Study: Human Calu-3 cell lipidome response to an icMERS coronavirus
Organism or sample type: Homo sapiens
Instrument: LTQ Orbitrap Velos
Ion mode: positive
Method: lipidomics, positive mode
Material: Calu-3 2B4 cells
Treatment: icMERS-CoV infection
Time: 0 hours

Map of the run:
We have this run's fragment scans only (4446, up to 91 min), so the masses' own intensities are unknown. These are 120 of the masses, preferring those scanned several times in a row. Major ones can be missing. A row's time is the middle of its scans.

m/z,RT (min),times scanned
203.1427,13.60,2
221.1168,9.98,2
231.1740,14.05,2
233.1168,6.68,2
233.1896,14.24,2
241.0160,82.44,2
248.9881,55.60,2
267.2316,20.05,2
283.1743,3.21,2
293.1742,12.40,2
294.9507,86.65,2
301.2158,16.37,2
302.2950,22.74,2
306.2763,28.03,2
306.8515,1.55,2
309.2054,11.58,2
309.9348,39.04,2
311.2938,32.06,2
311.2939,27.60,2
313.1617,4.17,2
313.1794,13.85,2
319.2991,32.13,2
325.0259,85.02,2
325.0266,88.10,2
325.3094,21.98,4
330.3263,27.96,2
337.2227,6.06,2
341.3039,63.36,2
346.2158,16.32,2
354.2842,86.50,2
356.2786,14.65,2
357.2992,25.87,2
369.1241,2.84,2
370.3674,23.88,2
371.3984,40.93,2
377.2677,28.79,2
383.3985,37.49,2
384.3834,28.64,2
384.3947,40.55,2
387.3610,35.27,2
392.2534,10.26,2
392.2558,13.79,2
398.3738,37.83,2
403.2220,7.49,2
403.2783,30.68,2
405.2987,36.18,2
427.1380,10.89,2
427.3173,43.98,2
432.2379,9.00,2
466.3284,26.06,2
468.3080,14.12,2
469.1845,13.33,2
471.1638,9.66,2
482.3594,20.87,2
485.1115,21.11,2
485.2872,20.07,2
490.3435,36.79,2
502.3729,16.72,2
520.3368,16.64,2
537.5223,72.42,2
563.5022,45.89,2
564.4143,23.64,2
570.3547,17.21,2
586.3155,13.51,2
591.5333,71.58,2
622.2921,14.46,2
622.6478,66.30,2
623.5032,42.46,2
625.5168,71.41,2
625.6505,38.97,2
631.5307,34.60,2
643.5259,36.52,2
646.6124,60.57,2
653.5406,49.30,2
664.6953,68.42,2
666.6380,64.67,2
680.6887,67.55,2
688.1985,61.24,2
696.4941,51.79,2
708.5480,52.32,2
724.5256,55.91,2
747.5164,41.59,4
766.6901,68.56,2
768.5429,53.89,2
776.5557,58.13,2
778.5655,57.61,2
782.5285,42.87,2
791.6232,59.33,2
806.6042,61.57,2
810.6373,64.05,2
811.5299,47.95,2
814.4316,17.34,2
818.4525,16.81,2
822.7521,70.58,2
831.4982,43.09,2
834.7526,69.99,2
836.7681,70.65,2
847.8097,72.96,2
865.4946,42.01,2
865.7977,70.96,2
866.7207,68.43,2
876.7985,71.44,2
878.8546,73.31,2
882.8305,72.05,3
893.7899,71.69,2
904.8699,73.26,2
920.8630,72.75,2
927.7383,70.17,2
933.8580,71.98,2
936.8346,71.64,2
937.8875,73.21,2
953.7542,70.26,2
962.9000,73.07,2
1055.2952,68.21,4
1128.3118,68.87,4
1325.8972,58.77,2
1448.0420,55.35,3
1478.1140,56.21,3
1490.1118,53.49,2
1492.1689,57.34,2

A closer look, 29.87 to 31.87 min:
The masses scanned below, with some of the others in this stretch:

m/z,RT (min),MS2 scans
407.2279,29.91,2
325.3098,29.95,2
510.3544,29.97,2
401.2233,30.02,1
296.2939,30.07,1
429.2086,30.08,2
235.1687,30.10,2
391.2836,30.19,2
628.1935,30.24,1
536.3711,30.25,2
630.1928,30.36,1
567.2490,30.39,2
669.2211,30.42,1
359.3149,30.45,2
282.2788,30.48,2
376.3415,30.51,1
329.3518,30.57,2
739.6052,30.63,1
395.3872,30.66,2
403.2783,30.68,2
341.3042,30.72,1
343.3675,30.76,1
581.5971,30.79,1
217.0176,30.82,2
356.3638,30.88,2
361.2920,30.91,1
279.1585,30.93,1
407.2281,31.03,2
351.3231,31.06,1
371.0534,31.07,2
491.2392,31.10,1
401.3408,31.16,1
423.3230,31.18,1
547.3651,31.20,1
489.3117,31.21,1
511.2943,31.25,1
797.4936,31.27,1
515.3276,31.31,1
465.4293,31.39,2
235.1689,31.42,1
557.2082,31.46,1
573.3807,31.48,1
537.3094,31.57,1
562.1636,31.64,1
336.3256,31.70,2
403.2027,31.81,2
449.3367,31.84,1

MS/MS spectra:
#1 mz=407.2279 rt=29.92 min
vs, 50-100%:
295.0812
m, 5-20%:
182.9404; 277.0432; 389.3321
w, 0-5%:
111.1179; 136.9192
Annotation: Composition C20H39O4S2+; not identified further. A better scan would help confirm this. Some main peaks are unassigned, so the spectrum may be mixed.

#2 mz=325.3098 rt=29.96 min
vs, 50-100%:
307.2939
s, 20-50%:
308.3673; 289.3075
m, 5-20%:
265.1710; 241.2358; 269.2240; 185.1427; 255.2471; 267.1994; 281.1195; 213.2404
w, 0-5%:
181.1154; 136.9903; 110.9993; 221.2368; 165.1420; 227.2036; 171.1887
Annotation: Composition C21H41O2+; not identified further. A better scan would help confirm this. Some main peaks are unassigned, so the spectrum may be mixed.

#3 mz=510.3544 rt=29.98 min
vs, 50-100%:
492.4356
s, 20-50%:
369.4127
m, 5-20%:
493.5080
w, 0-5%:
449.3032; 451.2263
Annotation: Best ion formula, uncertain: C25H53NO7P+. Some main peaks are unassigned, so the spectrum may be mixed.

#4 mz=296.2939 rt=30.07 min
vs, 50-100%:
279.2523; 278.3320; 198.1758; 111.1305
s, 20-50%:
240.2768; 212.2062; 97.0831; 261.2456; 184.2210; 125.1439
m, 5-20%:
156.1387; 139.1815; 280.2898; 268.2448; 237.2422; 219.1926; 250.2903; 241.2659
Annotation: Composition C19H38NO+; not identified further. A better scan would help confirm this.

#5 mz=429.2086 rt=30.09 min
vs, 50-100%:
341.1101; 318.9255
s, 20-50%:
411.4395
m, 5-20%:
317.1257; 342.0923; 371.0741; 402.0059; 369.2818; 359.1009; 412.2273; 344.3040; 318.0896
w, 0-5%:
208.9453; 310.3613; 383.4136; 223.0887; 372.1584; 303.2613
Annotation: Best ion formula, uncertain: C20H38NaO4S2+. Another ion of the same compound would help confirm this.

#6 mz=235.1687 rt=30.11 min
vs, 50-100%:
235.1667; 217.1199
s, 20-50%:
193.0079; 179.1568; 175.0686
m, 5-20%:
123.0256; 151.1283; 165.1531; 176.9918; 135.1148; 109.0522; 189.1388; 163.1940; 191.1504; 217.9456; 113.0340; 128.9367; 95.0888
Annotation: Formula: undetermined. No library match.

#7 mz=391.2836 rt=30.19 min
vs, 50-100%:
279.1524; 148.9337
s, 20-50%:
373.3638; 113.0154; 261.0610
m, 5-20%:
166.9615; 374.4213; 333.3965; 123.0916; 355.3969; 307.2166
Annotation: Best ion formula, uncertain: C24H39O4+. Some main peaks are unassigned, so the spectrum may be mixed.

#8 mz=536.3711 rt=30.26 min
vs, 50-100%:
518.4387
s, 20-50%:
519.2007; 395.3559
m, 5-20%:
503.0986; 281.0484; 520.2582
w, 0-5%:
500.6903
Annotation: Composition C27H55NO7P+; not identified further. A better scan would help confirm this. Some main peaks are unassigned, so the spectrum may be mixed.

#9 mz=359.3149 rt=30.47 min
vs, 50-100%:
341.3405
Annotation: Best ion formula, uncertain: C21H43O4+. Another ion of the same compound would help confirm this. Some main peaks are unassigned, so the spectrum may be mixed.

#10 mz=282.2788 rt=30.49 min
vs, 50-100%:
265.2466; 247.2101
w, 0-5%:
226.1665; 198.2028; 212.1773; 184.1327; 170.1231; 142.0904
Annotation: Composition C18H36NO+; not identified further. A better scan would help confirm this. Some main peaks are unassigned, so the spectrum may be mixed.

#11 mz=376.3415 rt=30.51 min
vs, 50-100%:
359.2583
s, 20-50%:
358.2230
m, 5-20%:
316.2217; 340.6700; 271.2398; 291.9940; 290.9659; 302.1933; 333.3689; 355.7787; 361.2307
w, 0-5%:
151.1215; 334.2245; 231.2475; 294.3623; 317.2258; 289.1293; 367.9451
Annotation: Best ion formula, uncertain: C21H46NO4+. A better scan would help confirm this.

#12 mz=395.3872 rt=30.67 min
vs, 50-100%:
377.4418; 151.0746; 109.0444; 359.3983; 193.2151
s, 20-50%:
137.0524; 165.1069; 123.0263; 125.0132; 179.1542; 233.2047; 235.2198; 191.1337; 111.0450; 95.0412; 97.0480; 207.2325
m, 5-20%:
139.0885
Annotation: Composition C26H51O2+; not identified further. A better scan would help confirm this. Some main peaks are unassigned, so the spectrum may be mixed.

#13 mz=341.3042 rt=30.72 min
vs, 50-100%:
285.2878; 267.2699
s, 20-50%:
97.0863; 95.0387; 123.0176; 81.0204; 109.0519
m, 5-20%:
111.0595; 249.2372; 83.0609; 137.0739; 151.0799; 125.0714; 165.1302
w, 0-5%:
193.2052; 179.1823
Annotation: Best ion formula, uncertain: C21H41O3+. A better scan would help confirm this.

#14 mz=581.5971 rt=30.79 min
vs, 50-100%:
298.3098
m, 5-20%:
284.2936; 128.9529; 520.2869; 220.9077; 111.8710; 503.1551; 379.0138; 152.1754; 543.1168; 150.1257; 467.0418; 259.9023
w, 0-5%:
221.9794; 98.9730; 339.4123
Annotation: Ranked ion formulas (unconfirmed): C37H77N2O2+ 0.20. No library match.

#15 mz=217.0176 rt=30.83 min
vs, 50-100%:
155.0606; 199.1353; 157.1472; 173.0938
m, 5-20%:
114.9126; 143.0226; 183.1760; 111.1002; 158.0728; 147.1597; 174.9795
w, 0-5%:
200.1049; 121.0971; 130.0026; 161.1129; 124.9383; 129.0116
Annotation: Formula: undetermined. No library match.

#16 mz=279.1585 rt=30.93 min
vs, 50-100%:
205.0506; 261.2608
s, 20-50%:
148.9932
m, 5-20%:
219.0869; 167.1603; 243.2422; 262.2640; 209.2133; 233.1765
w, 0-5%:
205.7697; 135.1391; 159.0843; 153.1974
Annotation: Composition C16H23O4+; not identified further. A better scan would help confirm this. Some main peaks are unassigned, so the spectrum may be mixed.

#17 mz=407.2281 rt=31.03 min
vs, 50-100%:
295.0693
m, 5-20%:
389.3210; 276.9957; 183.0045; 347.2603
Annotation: Composition C20H39O4S2+; not identified further. A better scan would help confirm this. Some main peaks are unassigned, so the spectrum may be mixed.

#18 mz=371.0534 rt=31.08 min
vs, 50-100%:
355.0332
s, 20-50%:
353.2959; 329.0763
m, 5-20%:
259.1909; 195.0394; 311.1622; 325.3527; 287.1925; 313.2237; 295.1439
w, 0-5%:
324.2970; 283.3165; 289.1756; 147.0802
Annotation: Likely metal adduct ion. A better scan would help confirm this. (p = 0.76)

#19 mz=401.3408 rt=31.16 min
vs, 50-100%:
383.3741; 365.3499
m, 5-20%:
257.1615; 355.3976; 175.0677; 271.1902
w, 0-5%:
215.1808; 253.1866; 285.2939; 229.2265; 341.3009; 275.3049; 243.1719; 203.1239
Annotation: Composition C27H45O2+; not identified further. A better scan would help confirm this. Some main peaks are unassigned, so the spectrum may be mixed.

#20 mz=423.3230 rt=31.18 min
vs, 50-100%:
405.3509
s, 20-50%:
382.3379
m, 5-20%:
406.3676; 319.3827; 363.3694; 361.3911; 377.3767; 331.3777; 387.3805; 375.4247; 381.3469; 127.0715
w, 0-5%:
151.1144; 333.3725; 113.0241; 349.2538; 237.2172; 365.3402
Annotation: Best ion formula, uncertain: C27H44NaO2+. Another ion of the same compound would help confirm this.

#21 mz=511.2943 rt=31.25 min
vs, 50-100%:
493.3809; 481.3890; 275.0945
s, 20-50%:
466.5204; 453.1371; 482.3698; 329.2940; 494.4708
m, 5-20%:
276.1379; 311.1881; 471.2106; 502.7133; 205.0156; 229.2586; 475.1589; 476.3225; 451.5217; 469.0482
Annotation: Composition C29H45NaO4P+; not identified further. Another ion of the same compound would help confirm this.

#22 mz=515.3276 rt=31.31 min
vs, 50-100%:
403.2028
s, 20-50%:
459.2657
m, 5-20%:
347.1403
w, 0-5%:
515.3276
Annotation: Ion C31H48O4P+, likely [M+H]+ of C31H47O4P; structure open. (p = 0.85).
Annotated peaks:
347.1403 = C19H24O4P+
403.2028 = C23H32O4P+
459.2657 = C27H40O4P+ loss of C4H8
515.3276 = C31H48O4P+ (precursor)

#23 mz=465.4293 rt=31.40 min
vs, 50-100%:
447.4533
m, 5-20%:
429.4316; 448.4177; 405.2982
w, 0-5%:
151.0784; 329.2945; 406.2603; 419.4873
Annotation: Composition C30H57O3+; not identified further. A better scan would help confirm this. Some main peaks are unassigned, so the spectrum may be mixed.

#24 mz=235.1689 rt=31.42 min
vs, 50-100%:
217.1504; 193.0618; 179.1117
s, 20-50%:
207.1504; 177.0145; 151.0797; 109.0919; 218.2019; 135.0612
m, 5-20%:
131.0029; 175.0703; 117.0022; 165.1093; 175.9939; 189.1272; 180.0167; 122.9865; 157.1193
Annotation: Best ion formula, uncertain: C15H23O2+. Some main peaks are unassigned, so the spectrum may be mixed.

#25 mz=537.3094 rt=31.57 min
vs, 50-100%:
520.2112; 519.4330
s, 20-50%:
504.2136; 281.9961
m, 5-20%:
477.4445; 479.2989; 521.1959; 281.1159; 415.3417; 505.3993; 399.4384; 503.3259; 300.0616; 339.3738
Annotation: Best ion formula, uncertain: C31H47NaO4P+. Another ion of the same compound would help confirm this.

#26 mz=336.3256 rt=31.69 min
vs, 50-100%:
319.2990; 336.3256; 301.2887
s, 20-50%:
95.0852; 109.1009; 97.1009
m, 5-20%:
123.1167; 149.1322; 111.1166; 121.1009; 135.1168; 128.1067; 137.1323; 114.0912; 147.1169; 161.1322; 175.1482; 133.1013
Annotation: Tentatively the lipid FA 22:2 amide (C22H41NO, [M+H]+). (p = 0.81).
Annotated peaks:
95.0852 = C7H11+
97.1009 = C7H13+
109.1009 = C8H13+
111.1166 = C8H15+
114.0912 = C6H12NO+
121.1009 = C9H13+
123.1167 = C9H15+
128.1067 = C7H14NO+
133.1013 = C10H13+
135.1168 = C10H15+
137.1323 = C10H17+
147.1169 = C11H15+
149.1322 = C11H17+
161.1322 = C12H17+
175.1482 = C13H19+
301.2887 = C22H37+ loss of H2O + NH3
319.2990 = C22H39O+ loss of NH3
336.3256 = C22H42NO+ (precursor)

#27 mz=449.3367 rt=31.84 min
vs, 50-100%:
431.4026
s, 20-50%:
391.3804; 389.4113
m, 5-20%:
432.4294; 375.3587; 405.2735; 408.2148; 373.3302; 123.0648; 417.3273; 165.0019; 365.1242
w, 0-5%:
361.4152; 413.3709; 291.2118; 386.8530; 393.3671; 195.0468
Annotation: Best ion formula, uncertain: C26H45N2O4+. A better scan would help confirm this. Some main peaks are unassigned, so the spectrum may be mixed.

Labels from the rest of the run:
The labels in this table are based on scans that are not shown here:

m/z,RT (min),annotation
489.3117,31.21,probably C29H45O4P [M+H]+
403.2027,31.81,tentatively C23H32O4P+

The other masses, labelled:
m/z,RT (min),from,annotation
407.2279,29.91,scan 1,probably C20H39O4S2+ (the spectrum may be mixed)
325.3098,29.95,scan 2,probably C21H41O2+ (the spectrum may be mixed)
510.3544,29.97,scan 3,tentatively C25H53NO7P+ (the spectrum may be mixed)
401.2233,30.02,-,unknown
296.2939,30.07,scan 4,probably C19H38NO+
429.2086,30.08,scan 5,tentatively C20H38NaO4S2+
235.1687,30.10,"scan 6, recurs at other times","unknown (perhaps background, or a peak's tail)"
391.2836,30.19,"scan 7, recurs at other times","tentatively C24H39O4+ (the spectrum may be mixed) (perhaps background, or a peak's tail)"
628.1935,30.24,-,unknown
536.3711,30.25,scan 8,probably C27H55NO7P+ (the spectrum may be mixed)
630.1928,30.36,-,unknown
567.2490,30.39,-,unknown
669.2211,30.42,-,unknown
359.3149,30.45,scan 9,tentatively C21H43O4+ (the spectrum may be mixed)
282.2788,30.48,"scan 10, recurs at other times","probably C18H36NO+ (the spectrum may be mixed) (perhaps background, or a peak's tail)"
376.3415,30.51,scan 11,tentatively C21H46NO4+
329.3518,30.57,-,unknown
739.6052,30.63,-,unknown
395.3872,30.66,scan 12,probably C26H51O2+ (the spectrum may be mixed)
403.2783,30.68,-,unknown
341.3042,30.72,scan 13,tentatively C21H41O3+
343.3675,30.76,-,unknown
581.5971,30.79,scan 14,unknown
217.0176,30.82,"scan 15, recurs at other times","unknown (perhaps background, or a peak's tail)"
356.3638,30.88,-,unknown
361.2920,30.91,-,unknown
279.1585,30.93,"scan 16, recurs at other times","probably C16H23O4+ (the spectrum may be mixed) (perhaps background, or a peak's tail)"
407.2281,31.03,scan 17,probably C20H39O4S2+ (the spectrum may be mixed)
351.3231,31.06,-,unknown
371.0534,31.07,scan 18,probably a metal adduct ion
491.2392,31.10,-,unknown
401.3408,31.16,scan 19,probably C27H45O2+ (the spectrum may be mixed)
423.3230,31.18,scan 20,tentatively C27H44NaO2+
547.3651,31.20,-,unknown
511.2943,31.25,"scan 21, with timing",probably [M+Na]+ of the molecule that gives 489.3117 (C29H45O4P)
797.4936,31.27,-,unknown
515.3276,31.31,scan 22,probably C31H47O4P [M+H]+
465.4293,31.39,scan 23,probably C30H57O3+ (the spectrum may be mixed)
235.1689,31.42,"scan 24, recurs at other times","tentatively C15H23O2+ (the spectrum may be mixed) (perhaps background, or a peak's tail)"
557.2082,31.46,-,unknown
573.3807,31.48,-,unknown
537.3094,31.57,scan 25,tentatively C31H47NaO4P+
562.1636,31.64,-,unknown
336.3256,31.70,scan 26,"tentatively FA 22:2 amide, C22H41NO [M+H]+, usually a lab contaminant"
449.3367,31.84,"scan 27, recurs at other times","tentatively C26H45N2O4+ (the spectrum may be mixed) (perhaps background, or a peak's tail)"

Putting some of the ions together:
- At 31.21 min, 2 masses probably come from one molecule, C29H45O4P: 489.3117 [M+H]+ and 511.2943 [M+Na]+.